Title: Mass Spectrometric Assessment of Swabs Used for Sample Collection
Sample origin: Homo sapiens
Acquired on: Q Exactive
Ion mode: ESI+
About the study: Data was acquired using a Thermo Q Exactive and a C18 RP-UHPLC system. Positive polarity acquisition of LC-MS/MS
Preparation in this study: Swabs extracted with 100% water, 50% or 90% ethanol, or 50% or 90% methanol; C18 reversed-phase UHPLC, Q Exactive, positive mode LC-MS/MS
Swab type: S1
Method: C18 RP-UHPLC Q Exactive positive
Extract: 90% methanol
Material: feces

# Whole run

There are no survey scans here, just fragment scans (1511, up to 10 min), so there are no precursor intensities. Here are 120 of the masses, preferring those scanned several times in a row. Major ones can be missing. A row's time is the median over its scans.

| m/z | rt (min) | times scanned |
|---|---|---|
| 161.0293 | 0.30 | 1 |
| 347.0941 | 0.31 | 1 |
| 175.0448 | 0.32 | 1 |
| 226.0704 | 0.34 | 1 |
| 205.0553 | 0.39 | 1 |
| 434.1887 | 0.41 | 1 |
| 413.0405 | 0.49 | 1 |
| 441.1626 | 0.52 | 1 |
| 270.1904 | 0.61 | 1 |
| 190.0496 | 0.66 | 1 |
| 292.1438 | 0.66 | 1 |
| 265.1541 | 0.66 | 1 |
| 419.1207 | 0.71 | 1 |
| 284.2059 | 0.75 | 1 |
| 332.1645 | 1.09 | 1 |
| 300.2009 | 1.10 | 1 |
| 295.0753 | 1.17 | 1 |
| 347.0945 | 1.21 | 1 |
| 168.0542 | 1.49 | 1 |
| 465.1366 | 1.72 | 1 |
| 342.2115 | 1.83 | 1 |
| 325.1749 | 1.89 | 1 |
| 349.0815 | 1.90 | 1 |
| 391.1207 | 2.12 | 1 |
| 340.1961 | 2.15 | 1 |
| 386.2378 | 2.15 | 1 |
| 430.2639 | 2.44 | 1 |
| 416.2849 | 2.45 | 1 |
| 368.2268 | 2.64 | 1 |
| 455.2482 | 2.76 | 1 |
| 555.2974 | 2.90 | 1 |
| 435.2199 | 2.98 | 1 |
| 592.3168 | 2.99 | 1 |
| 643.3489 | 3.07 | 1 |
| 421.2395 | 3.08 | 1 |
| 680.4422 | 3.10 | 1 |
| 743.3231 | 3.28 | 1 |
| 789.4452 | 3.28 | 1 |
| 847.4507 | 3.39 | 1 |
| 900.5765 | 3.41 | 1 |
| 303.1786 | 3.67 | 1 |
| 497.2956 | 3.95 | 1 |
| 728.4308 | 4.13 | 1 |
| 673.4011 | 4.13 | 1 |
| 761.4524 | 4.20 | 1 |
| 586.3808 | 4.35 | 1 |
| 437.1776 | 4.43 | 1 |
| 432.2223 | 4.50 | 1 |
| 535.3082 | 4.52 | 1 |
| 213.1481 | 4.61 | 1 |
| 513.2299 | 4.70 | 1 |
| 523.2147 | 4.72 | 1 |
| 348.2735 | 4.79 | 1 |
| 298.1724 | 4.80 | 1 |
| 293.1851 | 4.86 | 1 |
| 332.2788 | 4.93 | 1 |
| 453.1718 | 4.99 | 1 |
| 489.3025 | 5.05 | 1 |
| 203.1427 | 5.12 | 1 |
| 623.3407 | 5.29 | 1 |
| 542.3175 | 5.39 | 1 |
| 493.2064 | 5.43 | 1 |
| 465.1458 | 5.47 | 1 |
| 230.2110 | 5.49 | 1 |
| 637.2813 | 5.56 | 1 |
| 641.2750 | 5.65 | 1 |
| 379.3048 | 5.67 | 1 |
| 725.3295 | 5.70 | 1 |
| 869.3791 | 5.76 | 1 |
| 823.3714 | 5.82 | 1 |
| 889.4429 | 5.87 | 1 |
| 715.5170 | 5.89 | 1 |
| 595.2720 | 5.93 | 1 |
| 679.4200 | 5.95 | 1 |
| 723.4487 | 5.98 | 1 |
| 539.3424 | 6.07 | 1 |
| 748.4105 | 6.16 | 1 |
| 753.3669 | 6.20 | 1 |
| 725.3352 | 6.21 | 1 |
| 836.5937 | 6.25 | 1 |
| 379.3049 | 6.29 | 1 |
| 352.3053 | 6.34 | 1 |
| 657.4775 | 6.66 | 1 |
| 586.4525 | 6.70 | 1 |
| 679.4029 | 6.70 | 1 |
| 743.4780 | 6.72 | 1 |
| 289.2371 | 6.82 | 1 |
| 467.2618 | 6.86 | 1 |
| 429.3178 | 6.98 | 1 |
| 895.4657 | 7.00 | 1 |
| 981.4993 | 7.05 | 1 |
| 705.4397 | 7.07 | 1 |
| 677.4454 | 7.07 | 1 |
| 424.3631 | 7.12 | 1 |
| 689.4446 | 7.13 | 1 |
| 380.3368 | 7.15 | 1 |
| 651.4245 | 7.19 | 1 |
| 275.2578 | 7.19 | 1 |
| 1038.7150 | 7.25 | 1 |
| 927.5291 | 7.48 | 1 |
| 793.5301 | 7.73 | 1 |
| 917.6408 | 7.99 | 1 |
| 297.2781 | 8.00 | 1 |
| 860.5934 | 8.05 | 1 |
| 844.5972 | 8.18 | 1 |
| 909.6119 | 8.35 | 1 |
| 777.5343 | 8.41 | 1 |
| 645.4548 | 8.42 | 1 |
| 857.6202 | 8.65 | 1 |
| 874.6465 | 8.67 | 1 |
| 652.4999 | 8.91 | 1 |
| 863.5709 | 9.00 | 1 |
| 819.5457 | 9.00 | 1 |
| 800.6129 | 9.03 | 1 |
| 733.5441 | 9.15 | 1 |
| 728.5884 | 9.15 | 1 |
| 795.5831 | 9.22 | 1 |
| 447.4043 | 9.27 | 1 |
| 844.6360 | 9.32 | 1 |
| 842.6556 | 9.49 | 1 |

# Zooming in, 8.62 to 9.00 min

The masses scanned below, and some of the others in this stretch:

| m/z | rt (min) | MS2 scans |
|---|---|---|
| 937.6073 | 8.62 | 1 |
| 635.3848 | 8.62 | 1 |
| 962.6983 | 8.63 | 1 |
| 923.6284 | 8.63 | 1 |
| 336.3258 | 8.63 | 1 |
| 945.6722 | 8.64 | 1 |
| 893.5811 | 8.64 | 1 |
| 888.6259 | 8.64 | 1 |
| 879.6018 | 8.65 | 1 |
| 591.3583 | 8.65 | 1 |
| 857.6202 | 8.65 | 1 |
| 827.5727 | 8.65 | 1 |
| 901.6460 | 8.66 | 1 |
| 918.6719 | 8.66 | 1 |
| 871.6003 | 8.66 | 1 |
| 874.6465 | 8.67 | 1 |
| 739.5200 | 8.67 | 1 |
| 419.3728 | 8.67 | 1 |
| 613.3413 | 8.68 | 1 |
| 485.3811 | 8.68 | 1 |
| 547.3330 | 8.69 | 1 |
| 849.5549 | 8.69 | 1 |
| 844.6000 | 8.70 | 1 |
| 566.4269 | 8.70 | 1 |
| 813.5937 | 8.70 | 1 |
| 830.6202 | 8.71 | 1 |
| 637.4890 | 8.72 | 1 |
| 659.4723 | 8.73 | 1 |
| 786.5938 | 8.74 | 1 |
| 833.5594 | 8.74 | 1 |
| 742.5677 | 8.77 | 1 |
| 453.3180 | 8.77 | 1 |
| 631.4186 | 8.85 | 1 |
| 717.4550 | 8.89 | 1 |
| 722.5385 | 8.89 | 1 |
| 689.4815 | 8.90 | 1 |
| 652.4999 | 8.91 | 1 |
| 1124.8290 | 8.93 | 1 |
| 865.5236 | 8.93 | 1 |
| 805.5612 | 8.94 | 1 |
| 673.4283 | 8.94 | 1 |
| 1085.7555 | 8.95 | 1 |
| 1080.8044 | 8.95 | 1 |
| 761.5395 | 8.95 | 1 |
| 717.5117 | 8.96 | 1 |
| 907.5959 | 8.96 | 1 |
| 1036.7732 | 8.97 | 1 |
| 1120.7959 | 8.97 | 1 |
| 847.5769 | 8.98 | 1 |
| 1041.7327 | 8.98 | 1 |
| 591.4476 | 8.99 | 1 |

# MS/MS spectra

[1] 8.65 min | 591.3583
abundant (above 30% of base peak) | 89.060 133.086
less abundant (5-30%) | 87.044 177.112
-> HO-PEG13-OH, C26H54O14, [M+H]+, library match (level 2). SMILES OCCOCCOCCOCCOCCOCCOCCOCCOCCOCCOCCOCCOCCO.
Peak assignments: 87.044 C4H7O2+; 89.060 C4H9O2+

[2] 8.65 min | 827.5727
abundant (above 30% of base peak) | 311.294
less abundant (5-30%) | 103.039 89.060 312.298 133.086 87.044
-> [M+H]+ of C42H82O15; a weak lead is CCCCCCCCCCCCCCCCCC(=O)OCCOCCOCCOCCOCCOCCOCCOCCOCCOCCOCCOCC(=O)O or something close to it. Estimated probability 0.64. Likely class: Carboxylic acids and derivatives.
Peak assignments: 87.044 C4H7O2+; 89.060 C4H9O2+; 103.039 C4H7O3+; 311.294 C20H39O2+

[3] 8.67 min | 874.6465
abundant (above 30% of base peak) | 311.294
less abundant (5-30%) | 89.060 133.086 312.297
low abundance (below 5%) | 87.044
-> Likely formula C44H88O15 ([M+NH4]+, ion C44H92NO15+). Estimated probability 0.89.
Possible structures for C44H88O15 [M+NH4]+ (probability): CCCCCCCCCCCCCCCCCC(=O)OCCOCCOCCOCCOCCOCCOCCOCCOCCOCCOCCOCCOCCO (in silico), p=22%; other, p=78%
Peak assignments: 89.060 C4H9O2+; 311.294 C20H39O2+

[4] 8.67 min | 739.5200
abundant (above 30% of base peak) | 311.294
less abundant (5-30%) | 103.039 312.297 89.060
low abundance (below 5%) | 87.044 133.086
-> [M+H]+ of C38H74O13; probably CCCCCCCCCCCCCCCCCC(=O)OCCOCCOCCOCCOCCOCCOCCOCCOCCOCC(=O)O or a near isomer. Estimated probability 0.74. Likely class: Carboxylic acids and derivatives.
Peak assignments: 89.060 C4H9O2+; 103.039 C4H7O3+; 311.294 C20H39O2+

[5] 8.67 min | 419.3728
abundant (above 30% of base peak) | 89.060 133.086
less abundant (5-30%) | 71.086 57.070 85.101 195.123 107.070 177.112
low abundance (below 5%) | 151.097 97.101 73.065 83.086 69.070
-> Likely formula C24H50O5 ([M+H]+, ion C24H51O5+). Estimated probability 0.98. Likely class: Organooxygen compounds.
Possible structures for C24H50O5 [M+H]+ (probability): 2-[2-[2-(2-hexadecoxyethoxy)ethoxy]ethoxy]ethanol, CCCCCCCCCCCCCCCCOCCOCCOCCOCCO, p=49%; other, p=51%
Peak assignments: 57.070 C4H9+; 71.086 C5H11+; 85.101 C6H13+; 97.101 C7H13+; 107.070 C4H11O3+; 151.097 C6H15O4+; 195.123 C8H19O5+

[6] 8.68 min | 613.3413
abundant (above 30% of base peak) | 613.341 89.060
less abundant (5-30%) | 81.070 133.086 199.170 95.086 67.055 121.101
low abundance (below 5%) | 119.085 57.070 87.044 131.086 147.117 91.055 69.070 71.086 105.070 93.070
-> Comes out with scan 1, and together they fit one molecule, C26H54O14, as [M+H]+ there and [M+Na]+ here. Likely HO-PEG13-OH, OCCOCCOCCOCCOCCOCCOCCOCCOCCOCCOCCOCCOCCO (C26H54O14, [M+Na]+). Estimated probability 0.84. Likely class: Organooxygen compounds. Another ion of the same compound would help confirm this.
Peak assignments: 57.070 C4H9+; 67.055 C5H7+; 69.070 C5H9+; 71.086 C5H11+; 81.070 C6H9+; 87.044 C4H7O2+; 89.060 C4H9O2+; 91.055 C7H7+; 93.070 C7H9+; 95.086 C7H11+; 105.070 C8H9+; 119.085 C9H11+; 121.101 C9H13+; 147.117 C11H15+; 199.170 C12H23O2+; 613.341 C26H54NaO14+ precursor

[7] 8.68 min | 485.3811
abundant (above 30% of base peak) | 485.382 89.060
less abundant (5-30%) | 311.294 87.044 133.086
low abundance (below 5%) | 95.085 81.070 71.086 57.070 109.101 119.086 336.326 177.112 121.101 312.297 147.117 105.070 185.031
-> Ranked ion formulas (unconfirmed): C28H53O6+, score 0.21. Low-mass fragments fit 147.117 C11H15+, 121.101 C9H13+, 119.086 C9H11+, 109.101 C8H13+, 105.070 C8H9+, 95.085 C7H11+, 89.060 C4H9O2+, 87.044 C4H7O2+, 81.070 C6H9+, 71.086 C5H11+, 57.070 C4H9+. Often a marker: 89.060 (polyethylene glycol unit); isomers are possible.

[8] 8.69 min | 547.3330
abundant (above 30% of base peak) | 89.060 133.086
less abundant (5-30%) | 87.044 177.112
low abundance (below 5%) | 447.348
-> [M+H]+ of C24H50O13; probably dodecaethylene glycol, OCCOCCOCCOCCOCCOCCOCCOCCOCCOCCOCCOCCO or a near isomer. Estimated probability 0.82. Likely class: Organooxygen compounds.
Possible structures for C24H50O13 [M+H]+ (probability): dodecaethylene glycol, OCCOCCOCCOCCOCCOCCOCCOCCOCCOCCOCCOCCO, p=42%; other, p=58%
Peak assignments: 87.044 C4H7O2+; 89.060 C4H9O2+

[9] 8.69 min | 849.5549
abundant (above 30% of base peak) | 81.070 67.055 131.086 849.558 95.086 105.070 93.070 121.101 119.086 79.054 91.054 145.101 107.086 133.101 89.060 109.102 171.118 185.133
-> Appears at about the same time as scan 2, and the two masses fit one molecule, C42H82O15, as [M+H]+ there and [M+Na]+ here. [M+Na]+ of C42H82O15; a weak lead is CCCCCCCCCCCCCCCCCC(=O)OCCOCCOCCOCCOCCOCCOCCOCCOCCOCCOCCOCC(=O)O or something close to it. Estimated probability 0.62. Likely class: Carboxylic acids and derivatives. Another ion of the same compound would help confirm this.
Peak assignments: 67.055 C5H7+; 79.054 C6H7+; 81.070 C6H9+; 89.060 C4H9O2+; 91.054 C7H7+; 93.070 C7H9+; 95.086 C7H11+; 105.070 C8H9+; 107.086 C8H11+; 109.102 C8H13+; 119.086 C9H11+; 121.101 C9H13+; 145.101 C11H13+; 171.118 C13H15+; 185.133 C14H17+; 849.558 C42H82NaO15+ precursor

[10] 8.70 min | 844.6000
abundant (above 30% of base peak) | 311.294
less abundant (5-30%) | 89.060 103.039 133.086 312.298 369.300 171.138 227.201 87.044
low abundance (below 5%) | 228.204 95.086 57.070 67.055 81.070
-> Elutes with scan 2, and together they fit one molecule, C42H82O15, as [M+H]+ there and [M+NH4]+ here. [M+NH4]+ of C42H82O15; a weak lead is CCCCCCCCCCCCCCCCCC(=O)OCCOCCOCCOCCOCCOCCOCCOCCOCCOCCOCCOCC(=O)O or something close to it. Estimated probability 0.67. Likely class: Carboxylic acids and derivatives.
Peak assignments: 87.044 C4H7O2+; 89.060 C4H9O2+; 103.039 C4H7O3+; 171.138 C10H19O2+; 227.201 C14H27O2+; 311.294 C20H39O2+; 369.300 C22H41O4+

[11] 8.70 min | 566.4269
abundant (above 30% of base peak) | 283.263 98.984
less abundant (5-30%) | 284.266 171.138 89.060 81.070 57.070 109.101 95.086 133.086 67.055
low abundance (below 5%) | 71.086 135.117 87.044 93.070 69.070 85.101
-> Low-mass fragments fit 171.138 C10H19O2+, 109.101 C8H13+, 95.086 C7H11+, 89.060 C4H9O2+, 81.070 C6H9+, 67.055 C5H7+, 57.070 C4H9+. Often a marker: 89.060 (polyethylene glycol unit); isomers are possible.

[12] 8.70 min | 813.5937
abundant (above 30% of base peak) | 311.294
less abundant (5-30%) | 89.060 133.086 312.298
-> [M+H]+ of C42H84O14; a weak lead is CCCCCCCCCCCCCCCCCC(=O)OCCOCCOCCOCCOCCOCCOCCOCCOCCOCCOCCOCCO or something close to it. Estimated probability 0.68. Likely class: Fatty Acyls.
Peak assignments: 89.060 C4H9O2+; 311.294 C20H39O2+

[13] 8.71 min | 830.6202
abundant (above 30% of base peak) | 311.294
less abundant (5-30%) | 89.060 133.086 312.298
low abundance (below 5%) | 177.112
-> Appears at about the same time as scan 12, and the two masses fit one molecule, C42H84O14, as [M+H]+ there and [M+NH4]+ here. [M+NH4]+ of C42H84O14; probably CCCCCCCCCCCCCCCCCC(=O)OCCOCCOCCOCCOCCOCCOCCOCCOCCOCCOCCOCCO or a near isomer. Estimated probability 0.73. Likely class: Fatty Acyls.
Peak assignments: 89.060 C4H9O2+; 311.294 C20H39O2+

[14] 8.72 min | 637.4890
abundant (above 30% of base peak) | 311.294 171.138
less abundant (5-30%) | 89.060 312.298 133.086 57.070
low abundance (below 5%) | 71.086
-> [M+H]+ of C34H68O10; a weak lead is CCCCCCCCCCCCCCCCCC(=O)OCCOCCOCCOCCOCCOCCOCCOCCO or something close to it. Estimated probability 0.60. Likely class: Fatty Acyls.
Peak assignments: 57.070 C4H9+; 171.138 C10H19O2+; 311.294 C20H39O2+

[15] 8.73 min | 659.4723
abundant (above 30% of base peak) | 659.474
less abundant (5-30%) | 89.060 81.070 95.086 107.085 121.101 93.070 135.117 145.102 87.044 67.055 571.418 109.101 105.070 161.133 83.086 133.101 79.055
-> Elutes with scan 14, and together they fit one molecule, C34H68O10, as [M+H]+ there and [M+Na]+ here. The ion is then C34H68NaO10+.
Peak assignments: 67.055 C5H7+; 79.055 C6H7+; 81.070 C6H9+; 83.086 C6H11+; 87.044 C4H7O2+; 93.070 C7H9+; 95.086 C7H11+; 105.070 C8H9+; 107.085 C8H11+; 109.101 C8H13+; 121.101 C9H13+; 135.117 C10H15+; 145.102 C11H13+; 161.133 C12H17+; 571.418 C30H60NaO8+; 659.474 C34H68NaO10+ precursor

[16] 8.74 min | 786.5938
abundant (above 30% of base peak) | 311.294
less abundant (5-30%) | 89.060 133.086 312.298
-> [M+NH4]+ of C40H80O13; a weak lead is CCCCCCCCCCCCCCCCCC(=O)OCCOCCOCCOCCOCCOCCOCCOCCOCCOCCOCCO or something close to it. Estimated probability 0.68. Likely class: Fatty Acyls.
Peak assignments: 89.060 C4H9O2+; 311.294 C20H39O2+

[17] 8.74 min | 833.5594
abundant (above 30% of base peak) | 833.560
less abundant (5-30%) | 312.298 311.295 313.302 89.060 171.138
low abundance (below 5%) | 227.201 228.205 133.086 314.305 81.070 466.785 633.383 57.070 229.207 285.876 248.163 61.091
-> Ion formula probably C42H82NaO14+. Another ion of the same compound would help confirm this. Estimated probability 0.88.
Peak assignments: 57.070 C4H9+; 81.070 C6H9+; 89.060 C4H9O2+; 171.138 C10H19O2+; 227.201 C14H27O2+; 311.295 C20H39O2+; 633.383 C30H58NaO12+; 833.560 C42H82NaO14+ precursor

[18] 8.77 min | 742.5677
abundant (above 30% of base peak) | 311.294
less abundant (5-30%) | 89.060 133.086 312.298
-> [M+NH4]+ of C38H76O12; a weak lead is CCCCCCCCCCCCCCCCCC(=O)OCCOCCOCCOCCOCCOCCOCCOCCOCCOCCO or something close to it. Estimated probability 0.69. Likely class: Fatty Acyls.
Peak assignments: 89.060 C4H9O2+; 311.294 C20H39O2+

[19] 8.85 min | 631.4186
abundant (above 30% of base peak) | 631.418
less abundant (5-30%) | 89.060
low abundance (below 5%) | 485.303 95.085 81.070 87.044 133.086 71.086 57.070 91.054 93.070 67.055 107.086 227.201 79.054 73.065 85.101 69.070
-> Low-mass fragments fit 107.086 C8H11+, 95.085 C7H11+, 93.070 C7H9+, 91.054 C7H7+, 89.060 C4H9O2+, 87.044 C4H7O2+, 85.101 C6H13+, 81.070 C6H9+, 79.054 C6H7+, 73.065 C4H9O+, 71.086 C5H11+, 69.070 C5H9+, 67.055 C5H7+, 57.070 C4H9+. Often a marker: 91.054 (benzyl or tropylium), 89.060 (polyethylene glycol unit); isomers are possible.

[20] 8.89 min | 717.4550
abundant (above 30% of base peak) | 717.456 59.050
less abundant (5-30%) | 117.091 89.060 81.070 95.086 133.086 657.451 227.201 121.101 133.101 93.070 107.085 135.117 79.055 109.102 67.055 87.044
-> Ranked ion formulas (unconfirmed): C41H65O10+, score 0.54. If right, neutral C41H64O10, [M+H]+. Assuming C41H65O10+: fragments: 227.201 C14H27O2+, 135.117 C10H15+, 121.101 C9H13+, 117.091 C6H13O2+, 109.102 C8H13+, 107.085 C8H11+, 95.086 C7H11+, 93.070 C7H9+, 87.044 C4H7O2+, 81.070 C6H9+, 79.055 C6H7+, 67.055 C5H7+, 59.050 C3H7O+.

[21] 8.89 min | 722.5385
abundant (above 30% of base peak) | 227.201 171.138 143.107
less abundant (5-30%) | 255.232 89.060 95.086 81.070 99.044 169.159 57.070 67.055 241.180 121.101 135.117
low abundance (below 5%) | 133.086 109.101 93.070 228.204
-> Ranked ion formulas (unconfirmed): C38H76NO11+, score 0.11; C42H76NO6S+, score 0.08. Low-mass fragments fit 171.138 C10H19O2+, 169.159 C11H21O+, 143.107 C8H15O2+, 135.117 C10H15+, 121.101 C9H13+, 99.044 C5H7O2+, 95.086 C7H11+, 89.060 C4H9O2+, 81.070 C6H9+, 67.055 C5H7+, 57.070 C4H9+.

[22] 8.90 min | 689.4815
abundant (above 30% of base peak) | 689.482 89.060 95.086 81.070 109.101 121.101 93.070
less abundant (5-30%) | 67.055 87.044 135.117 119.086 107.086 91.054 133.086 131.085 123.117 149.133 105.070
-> Ion formula probably C37H69O11+. Another ion of the same compound would help confirm this. Estimated probability 0.52.
Peak assignments: 67.055 C5H7+; 81.070 C6H9+; 87.044 C4H7O2+; 91.054 C7H7+; 93.070 C7H9+; 95.086 C7H11+; 105.070 C8H9+; 107.086 C8H11+; 109.101 C8H13+; 119.086 C9H11+; 121.101 C9H13+; 123.117 C9H15+; 135.117 C10H15+; 149.133 C11H17+; 689.482 C37H69O11+ precursor

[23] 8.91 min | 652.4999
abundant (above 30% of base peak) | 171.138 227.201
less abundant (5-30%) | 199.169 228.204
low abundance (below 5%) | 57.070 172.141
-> [M+NH4]+ of C34H66O10; a weak lead is CCCCCCCCCCCC(=O)OCCOCCOCCOCCOCCOCCOCCOC(=O)CCCCCCC or something close to it. Estimated probability 0.52. Likely class: Fatty Acyls.
Peak assignments: 57.070 C4H9+; 171.138 C10H19O2+; 199.169 C12H23O2+; 227.201 C14H27O2+

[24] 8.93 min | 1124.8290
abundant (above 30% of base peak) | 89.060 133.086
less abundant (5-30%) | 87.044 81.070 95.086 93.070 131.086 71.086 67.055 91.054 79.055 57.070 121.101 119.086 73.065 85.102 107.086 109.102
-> Low-mass fragments fit 121.101 C9H13+, 119.086 C9H11+, 109.102 C8H13+, 107.086 C8H11+, 95.086 C7H11+, 93.070 C7H9+, 91.054 C7H7+, 89.060 C4H9O2+, 87.044 C4H7O2+, 85.102 C6H13+, 81.070 C6H9+, 79.055 C6H7+, 73.065 C4H9O+, 71.086 C5H11+, 67.055 C5H7+, 57.070 C4H9+. Often a marker: 91.054 (benzyl or tropylium), 89.060 (polyethylene glycol unit); isomers are possible.

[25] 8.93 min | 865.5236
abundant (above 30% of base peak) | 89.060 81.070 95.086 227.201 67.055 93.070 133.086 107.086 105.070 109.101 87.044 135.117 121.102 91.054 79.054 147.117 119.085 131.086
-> Low-mass fragments fit 147.117 C11H15+, 135.117 C10H15+, 121.102 C9H13+, 119.085 C9H11+, 109.101 C8H13+, 107.086 C8H11+, 105.070 C8H9+, 95.086 C7H11+, 93.070 C7H9+, 91.054 C7H7+, 89.060 C4H9O2+, 87.044 C4H7O2+, 81.070 C6H9+, 79.054 C6H7+, 67.055 C5H7+. Often a marker: 91.054 (benzyl or tropylium), 89.060 (polyethylene glycol unit); isomers are possible.

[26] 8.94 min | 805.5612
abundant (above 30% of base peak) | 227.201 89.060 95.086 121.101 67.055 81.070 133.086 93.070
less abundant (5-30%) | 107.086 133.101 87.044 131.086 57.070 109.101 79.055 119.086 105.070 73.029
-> Low-mass fragments fit 121.101 C9H13+, 119.086 C9H11+, 109.101 C8H13+, 107.086 C8H11+, 105.070 C8H9+, 95.086 C7H11+, 93.070 C7H9+, 89.060 C4H9O2+, 87.044 C4H7O2+, 81.070 C6H9+, 79.055 C6H7+, 73.029 C3H5O2+, 67.055 C5H7+, 57.070 C4H9+. Often a marker: 89.060 (polyethylene glycol unit); isomers are possible.

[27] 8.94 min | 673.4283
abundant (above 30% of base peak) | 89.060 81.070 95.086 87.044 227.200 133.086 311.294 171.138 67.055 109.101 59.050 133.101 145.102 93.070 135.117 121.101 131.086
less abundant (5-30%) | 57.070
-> Comes out with scan 23, and together they fit one molecule, C34H66O10, as [M+NH4]+ there and [M+K]+ here. So this ion is probably C34H66KO10+.
Peak assignments: 57.070 C4H9+; 59.050 C3H7O+; 67.055 C5H7+; 81.070 C6H9+; 87.044 C4H7O2+; 93.070 C7H9+; 95.086 C7H11+; 109.101 C8H13+; 121.101 C9H13+; 135.117 C10H15+; 145.102 C11H13+; 171.138 C10H19O2+; 227.200 C14H27O2+; 311.294 C20H39O2+

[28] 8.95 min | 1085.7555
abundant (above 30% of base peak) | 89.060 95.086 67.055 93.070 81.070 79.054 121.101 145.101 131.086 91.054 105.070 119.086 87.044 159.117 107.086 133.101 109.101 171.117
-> Likely formula C54H110O19 ([M+Na]+, ion C54H110NaO19+). Another ion of the same compound would help confirm this. Estimated probability 0.73.
Peak assignments: 67.055 C5H7+; 79.054 C6H7+; 81.070 C6H9+; 87.044 C4H7O2+; 89.060 C4H9O2+; 91.054 C7H7+; 93.070 C7H9+; 95.086 C7H11+; 105.070 C8H9+; 107.086 C8H11+; 109.101 C8H13+; 119.086 C9H11+; 121.101 C9H13+; 145.101 C11H13+; 159.117 C12H15+; 171.117 C13H15+

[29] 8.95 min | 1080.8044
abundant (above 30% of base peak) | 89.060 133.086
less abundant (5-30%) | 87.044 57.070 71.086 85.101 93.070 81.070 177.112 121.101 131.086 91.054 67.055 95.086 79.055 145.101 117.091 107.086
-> Low-mass fragments fit 145.101 C11H13+, 121.101 C9H13+, 117.091 C6H13O2+, 107.086 C8H11+, 95.086 C7H11+, 93.070 C7H9+, 91.054 C7H7+, 89.060 C4H9O2+, 87.044 C4H7O2+, 85.101 C6H13+, 81.070 C6H9+, 79.055 C6H7+, 71.086 C5H11+, 67.055 C5H7+, 57.070 C4H9+. Often a marker: 89.060 (polyethylene glycol unit); isomers are possible.

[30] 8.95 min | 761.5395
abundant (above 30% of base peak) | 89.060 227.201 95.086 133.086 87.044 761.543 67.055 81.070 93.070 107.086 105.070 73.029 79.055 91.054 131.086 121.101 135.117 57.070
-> Ion formula probably C39H78NaO12+. Another ion of the same compound would help confirm this. Estimated probability 0.52.
Peak assignments: 57.070 C4H9+; 67.055 C5H7+; 73.029 C3H5O2+; 79.055 C6H7+; 81.070 C6H9+; 87.044 C4H7O2+; 89.060 C4H9O2+; 91.054 C7H7+; 93.070 C7H9+; 95.086 C7H11+; 105.070 C8H9+; 107.086 C8H11+; 121.101 C9H13+; 135.117 C10H15+; 227.201 C14H27O2+; 761.543 C39H78NaO12+ precursor

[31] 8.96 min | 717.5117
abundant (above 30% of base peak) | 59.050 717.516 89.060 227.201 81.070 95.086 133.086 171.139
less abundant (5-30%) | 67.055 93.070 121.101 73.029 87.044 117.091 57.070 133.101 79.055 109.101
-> Low-mass fragments fit 171.139 C10H19O2+, 121.101 C9H13+, 117.091 C6H13O2+, 109.101 C8H13+, 95.086 C7H11+, 93.070 C7H9+, 89.060 C4H9O2+, 87.044 C4H7O2+, 81.070 C6H9+, 79.055 C6H7+, 73.029 C3H5O2+, 67.055 C5H7+, 59.050 C3H7O+, 57.070 C4H9+. Often a marker: 89.060 (polyethylene glycol unit); isomers are possible.

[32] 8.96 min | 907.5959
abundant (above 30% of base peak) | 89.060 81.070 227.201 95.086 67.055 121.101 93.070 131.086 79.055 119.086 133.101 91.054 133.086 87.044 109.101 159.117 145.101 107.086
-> Low-mass fragments fit 159.117 C12H15+, 145.101 C11H13+, 121.101 C9H13+, 119.086 C9H11+, 109.101 C8H13+, 107.086 C8H11+, 95.086 C7H11+, 93.070 C7H9+, 91.054 C7H7+, 89.060 C4H9O2+, 87.044 C4H7O2+, 81.070 C6H9+, 79.055 C6H7+, 67.055 C5H7+. Often a marker: 91.054 (benzyl or tropylium), 89.060 (polyethylene glycol unit); isomers are possible.

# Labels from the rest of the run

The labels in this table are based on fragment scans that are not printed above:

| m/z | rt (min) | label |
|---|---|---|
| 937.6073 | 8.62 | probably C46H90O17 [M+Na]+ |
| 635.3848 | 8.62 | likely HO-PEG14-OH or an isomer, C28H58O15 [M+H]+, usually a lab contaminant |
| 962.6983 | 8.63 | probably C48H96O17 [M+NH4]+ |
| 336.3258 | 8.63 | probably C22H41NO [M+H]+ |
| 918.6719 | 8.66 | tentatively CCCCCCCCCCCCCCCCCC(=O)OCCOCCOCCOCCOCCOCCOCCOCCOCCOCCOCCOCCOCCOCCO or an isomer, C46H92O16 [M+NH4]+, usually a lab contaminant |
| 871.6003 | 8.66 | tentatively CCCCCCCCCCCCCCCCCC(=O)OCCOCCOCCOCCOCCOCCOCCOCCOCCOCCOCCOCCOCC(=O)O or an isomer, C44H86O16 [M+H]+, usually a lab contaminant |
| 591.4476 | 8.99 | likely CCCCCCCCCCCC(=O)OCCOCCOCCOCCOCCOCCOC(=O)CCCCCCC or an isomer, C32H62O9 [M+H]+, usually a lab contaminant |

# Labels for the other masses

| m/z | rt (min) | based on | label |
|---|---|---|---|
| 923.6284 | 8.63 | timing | probably [M+Na]+ of the molecule that gives 918.6719 (C46H92O16), usually a lab contaminant |
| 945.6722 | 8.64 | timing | probably [M+H]+ of the molecule that gives 962.6983 (C48H96O17) |
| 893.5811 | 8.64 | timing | probably [M+Na]+ of the molecule that gives 871.6003 (C44H86O16), usually a lab contaminant |
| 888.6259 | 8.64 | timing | probably [M+NH4]+ of the molecule that gives 871.6003 (C44H86O16), usually a lab contaminant |
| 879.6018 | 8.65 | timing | probably [M+Na]+ of the molecule that gives 874.6465 (C44H88O15) |
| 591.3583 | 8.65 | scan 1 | putatively HO-PEG13-OH, C26H54O14 [M+H]+, usually a lab contaminant |
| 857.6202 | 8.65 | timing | probably [M+H]+ of the molecule that gives 874.6465 (C44H88O15) |
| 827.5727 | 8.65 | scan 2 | tentatively CCCCCCCCCCCCCCCCCC(=O)OCCOCCOCCOCCOCCOCCOCCOCCOCCOCCOCCOCC(=O)O or an isomer, C42H82O15 [M+H]+, usually a lab contaminant |
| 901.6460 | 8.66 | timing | probably [M+H]+ of the molecule that gives 918.6719 (C46H92O16), usually a lab contaminant |
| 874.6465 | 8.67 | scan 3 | probably C44H88O15 [M+NH4]+ |
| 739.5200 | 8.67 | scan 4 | likely CCCCCCCCCCCCCCCCCC(=O)OCCOCCOCCOCCOCCOCCOCCOCCOCCOCC(=O)O or an isomer, C38H74O13 [M+H]+, usually a lab contaminant |
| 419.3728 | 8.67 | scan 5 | probably C24H50O5 [M+H]+ |
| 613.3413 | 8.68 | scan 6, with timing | probably [M+Na]+ of the molecule that gives 591.3583 (putatively HO-PEG13-OH), usually a lab contaminant |
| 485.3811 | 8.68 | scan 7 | not assigned |
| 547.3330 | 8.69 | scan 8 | likely dodecaethylene glycol or an isomer, C24H50O13 [M+H]+, usually a lab contaminant |
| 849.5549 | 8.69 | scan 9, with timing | probably [M+Na]+ of the molecule that gives 827.5727 (C42H82O15), usually a lab contaminant |
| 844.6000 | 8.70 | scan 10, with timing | probably [M+NH4]+ of the molecule that gives 827.5727 (C42H82O15), usually a lab contaminant |
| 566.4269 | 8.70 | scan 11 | not assigned |
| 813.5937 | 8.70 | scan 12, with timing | probably [M+H]+ of the molecule that gives 830.6202 (C42H84O14), usually a lab contaminant |
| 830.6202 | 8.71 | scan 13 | likely CCCCCCCCCCCCCCCCCC(=O)OCCOCCOCCOCCOCCOCCOCCOCCOCCOCCOCCOCCO or an isomer, C42H84O14 [M+NH4]+, usually a lab contaminant |
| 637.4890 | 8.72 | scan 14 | tentatively CCCCCCCCCCCCCCCCCC(=O)OCCOCCOCCOCCOCCOCCOCCOCCO or an isomer, C34H68O10 [M+H]+, usually a lab contaminant |
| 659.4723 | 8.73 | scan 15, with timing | probably [M+Na]+ of the molecule that gives 637.4890 (C34H68O10), usually a lab contaminant |
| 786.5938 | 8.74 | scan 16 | tentatively CCCCCCCCCCCCCCCCCC(=O)OCCOCCOCCOCCOCCOCCOCCOCCOCCOCCOCCO or an isomer, C40H80O13 [M+NH4]+, usually a lab contaminant |
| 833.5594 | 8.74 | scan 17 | tentatively C42H82NaO14+ |
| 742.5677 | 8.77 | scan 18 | tentatively CCCCCCCCCCCCCCCCCC(=O)OCCOCCOCCOCCOCCOCCOCCOCCOCCOCCO or an isomer, C38H76O12 [M+NH4]+, usually a lab contaminant |
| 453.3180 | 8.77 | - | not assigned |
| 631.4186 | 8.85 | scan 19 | not assigned |
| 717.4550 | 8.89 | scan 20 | not assigned |
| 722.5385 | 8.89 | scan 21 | not assigned |
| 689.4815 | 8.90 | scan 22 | tentatively C37H69O11+ |
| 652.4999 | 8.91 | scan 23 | tentatively CCCCCCCCCCCC(=O)OCCOCCOCCOCCOCCOCCOCCOC(=O)CCCCCCC or an isomer, C34H66O10 [M+NH4]+, usually a lab contaminant |
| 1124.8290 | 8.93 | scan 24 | not assigned |
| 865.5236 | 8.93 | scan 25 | not assigned |
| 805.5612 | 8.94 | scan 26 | not assigned |
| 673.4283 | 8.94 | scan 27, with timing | probably [M+K]+ of the molecule that gives 652.4999 (C34H66O10), usually a lab contaminant |
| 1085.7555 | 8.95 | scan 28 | probably C54H110O19 [M+Na]+ |
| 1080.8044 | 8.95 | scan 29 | not assigned |
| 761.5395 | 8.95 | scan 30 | tentatively C39H78NaO12+ |
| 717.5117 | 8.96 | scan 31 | not assigned |
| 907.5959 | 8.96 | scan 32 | not assigned |
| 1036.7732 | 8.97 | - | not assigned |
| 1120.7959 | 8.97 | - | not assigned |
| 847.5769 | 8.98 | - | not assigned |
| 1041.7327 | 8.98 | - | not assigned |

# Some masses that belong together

- At 8.63 min, 2 masses probably come from one molecule, C48H96O17: 962.6983 [M+NH4]+ and 945.6722 [M+H]+.
- At 8.65 min, 2 masses probably come from one molecule, putatively HO-PEG13-OH (C26H54O14), usually a lab contaminant: 591.3583 [M+H]+ and 613.3413 [M+Na]+.
- At 8.65 min, 3 masses probably come from one molecule, tentatively CCCCCCCCCCCCCCCCCC(=O)OCCOCCOCCOCCOCCOCCOCCOCCOCCOCCOCCOCC(=O)O or an isomer (C42H82O15), usually a lab contaminant: 827.5727 [M+H]+, 849.5549 [M+Na]+ and 844.6000 [M+NH4]+.
- At 8.66 min, 3 masses probably come from one molecule, tentatively CCCCCCCCCCCCCCCCCC(=O)OCCOCCOCCOCCOCCOCCOCCOCCOCCOCCOCCOCCOCCOCCO or an isomer (C46H92O16), usually a lab contaminant: 918.6719 [M+NH4]+, 901.6460 [M+H]+ and 923.6284 [M+Na]+.
- At 8.66 min, 3 masses probably come from one molecule, tentatively CCCCCCCCCCCCCCCCCC(=O)OCCOCCOCCOCCOCCOCCOCCOCCOCCOCCOCCOCCOCC(=O)O or an isomer (C44H86O16), usually a lab contaminant: 871.6003 [M+H]+, 893.5811 [M+Na]+ and 888.6259 [M+NH4]+.
- At 8.67 min, 3 masses probably come from one molecule, C44H88O15: 874.6465 [M+NH4]+, 857.6202 [M+H]+ and 879.6018 [M+Na]+.
- At 8.71 min, 2 masses probably come from one molecule, likely CCCCCCCCCCCCCCCCCC(=O)OCCOCCOCCOCCOCCOCCOCCOCCOCCOCCOCCOCCO or an isomer (C42H84O14), usually a lab contaminant: 830.6202 [M+NH4]+ and 813.5937 [M+H]+.
- At 8.72 min, 2 masses probably come from one molecule, tentatively CCCCCCCCCCCCCCCCCC(=O)OCCOCCOCCOCCOCCOCCOCCOCCO or an isomer (C34H68O10), usually a lab contaminant: 637.4890 [M+H]+ and 659.4723 [M+Na]+.
- At 8.91 min, 2 masses probably come from one molecule, tentatively CCCCCCCCCCCC(=O)OCCOCCOCCOCCOCCOCCOCCOC(=O)CCCCCCC or an isomer (C34H66O10), usually a lab contaminant: 652.4999 [M+NH4]+ and 673.4283 [M+K]+.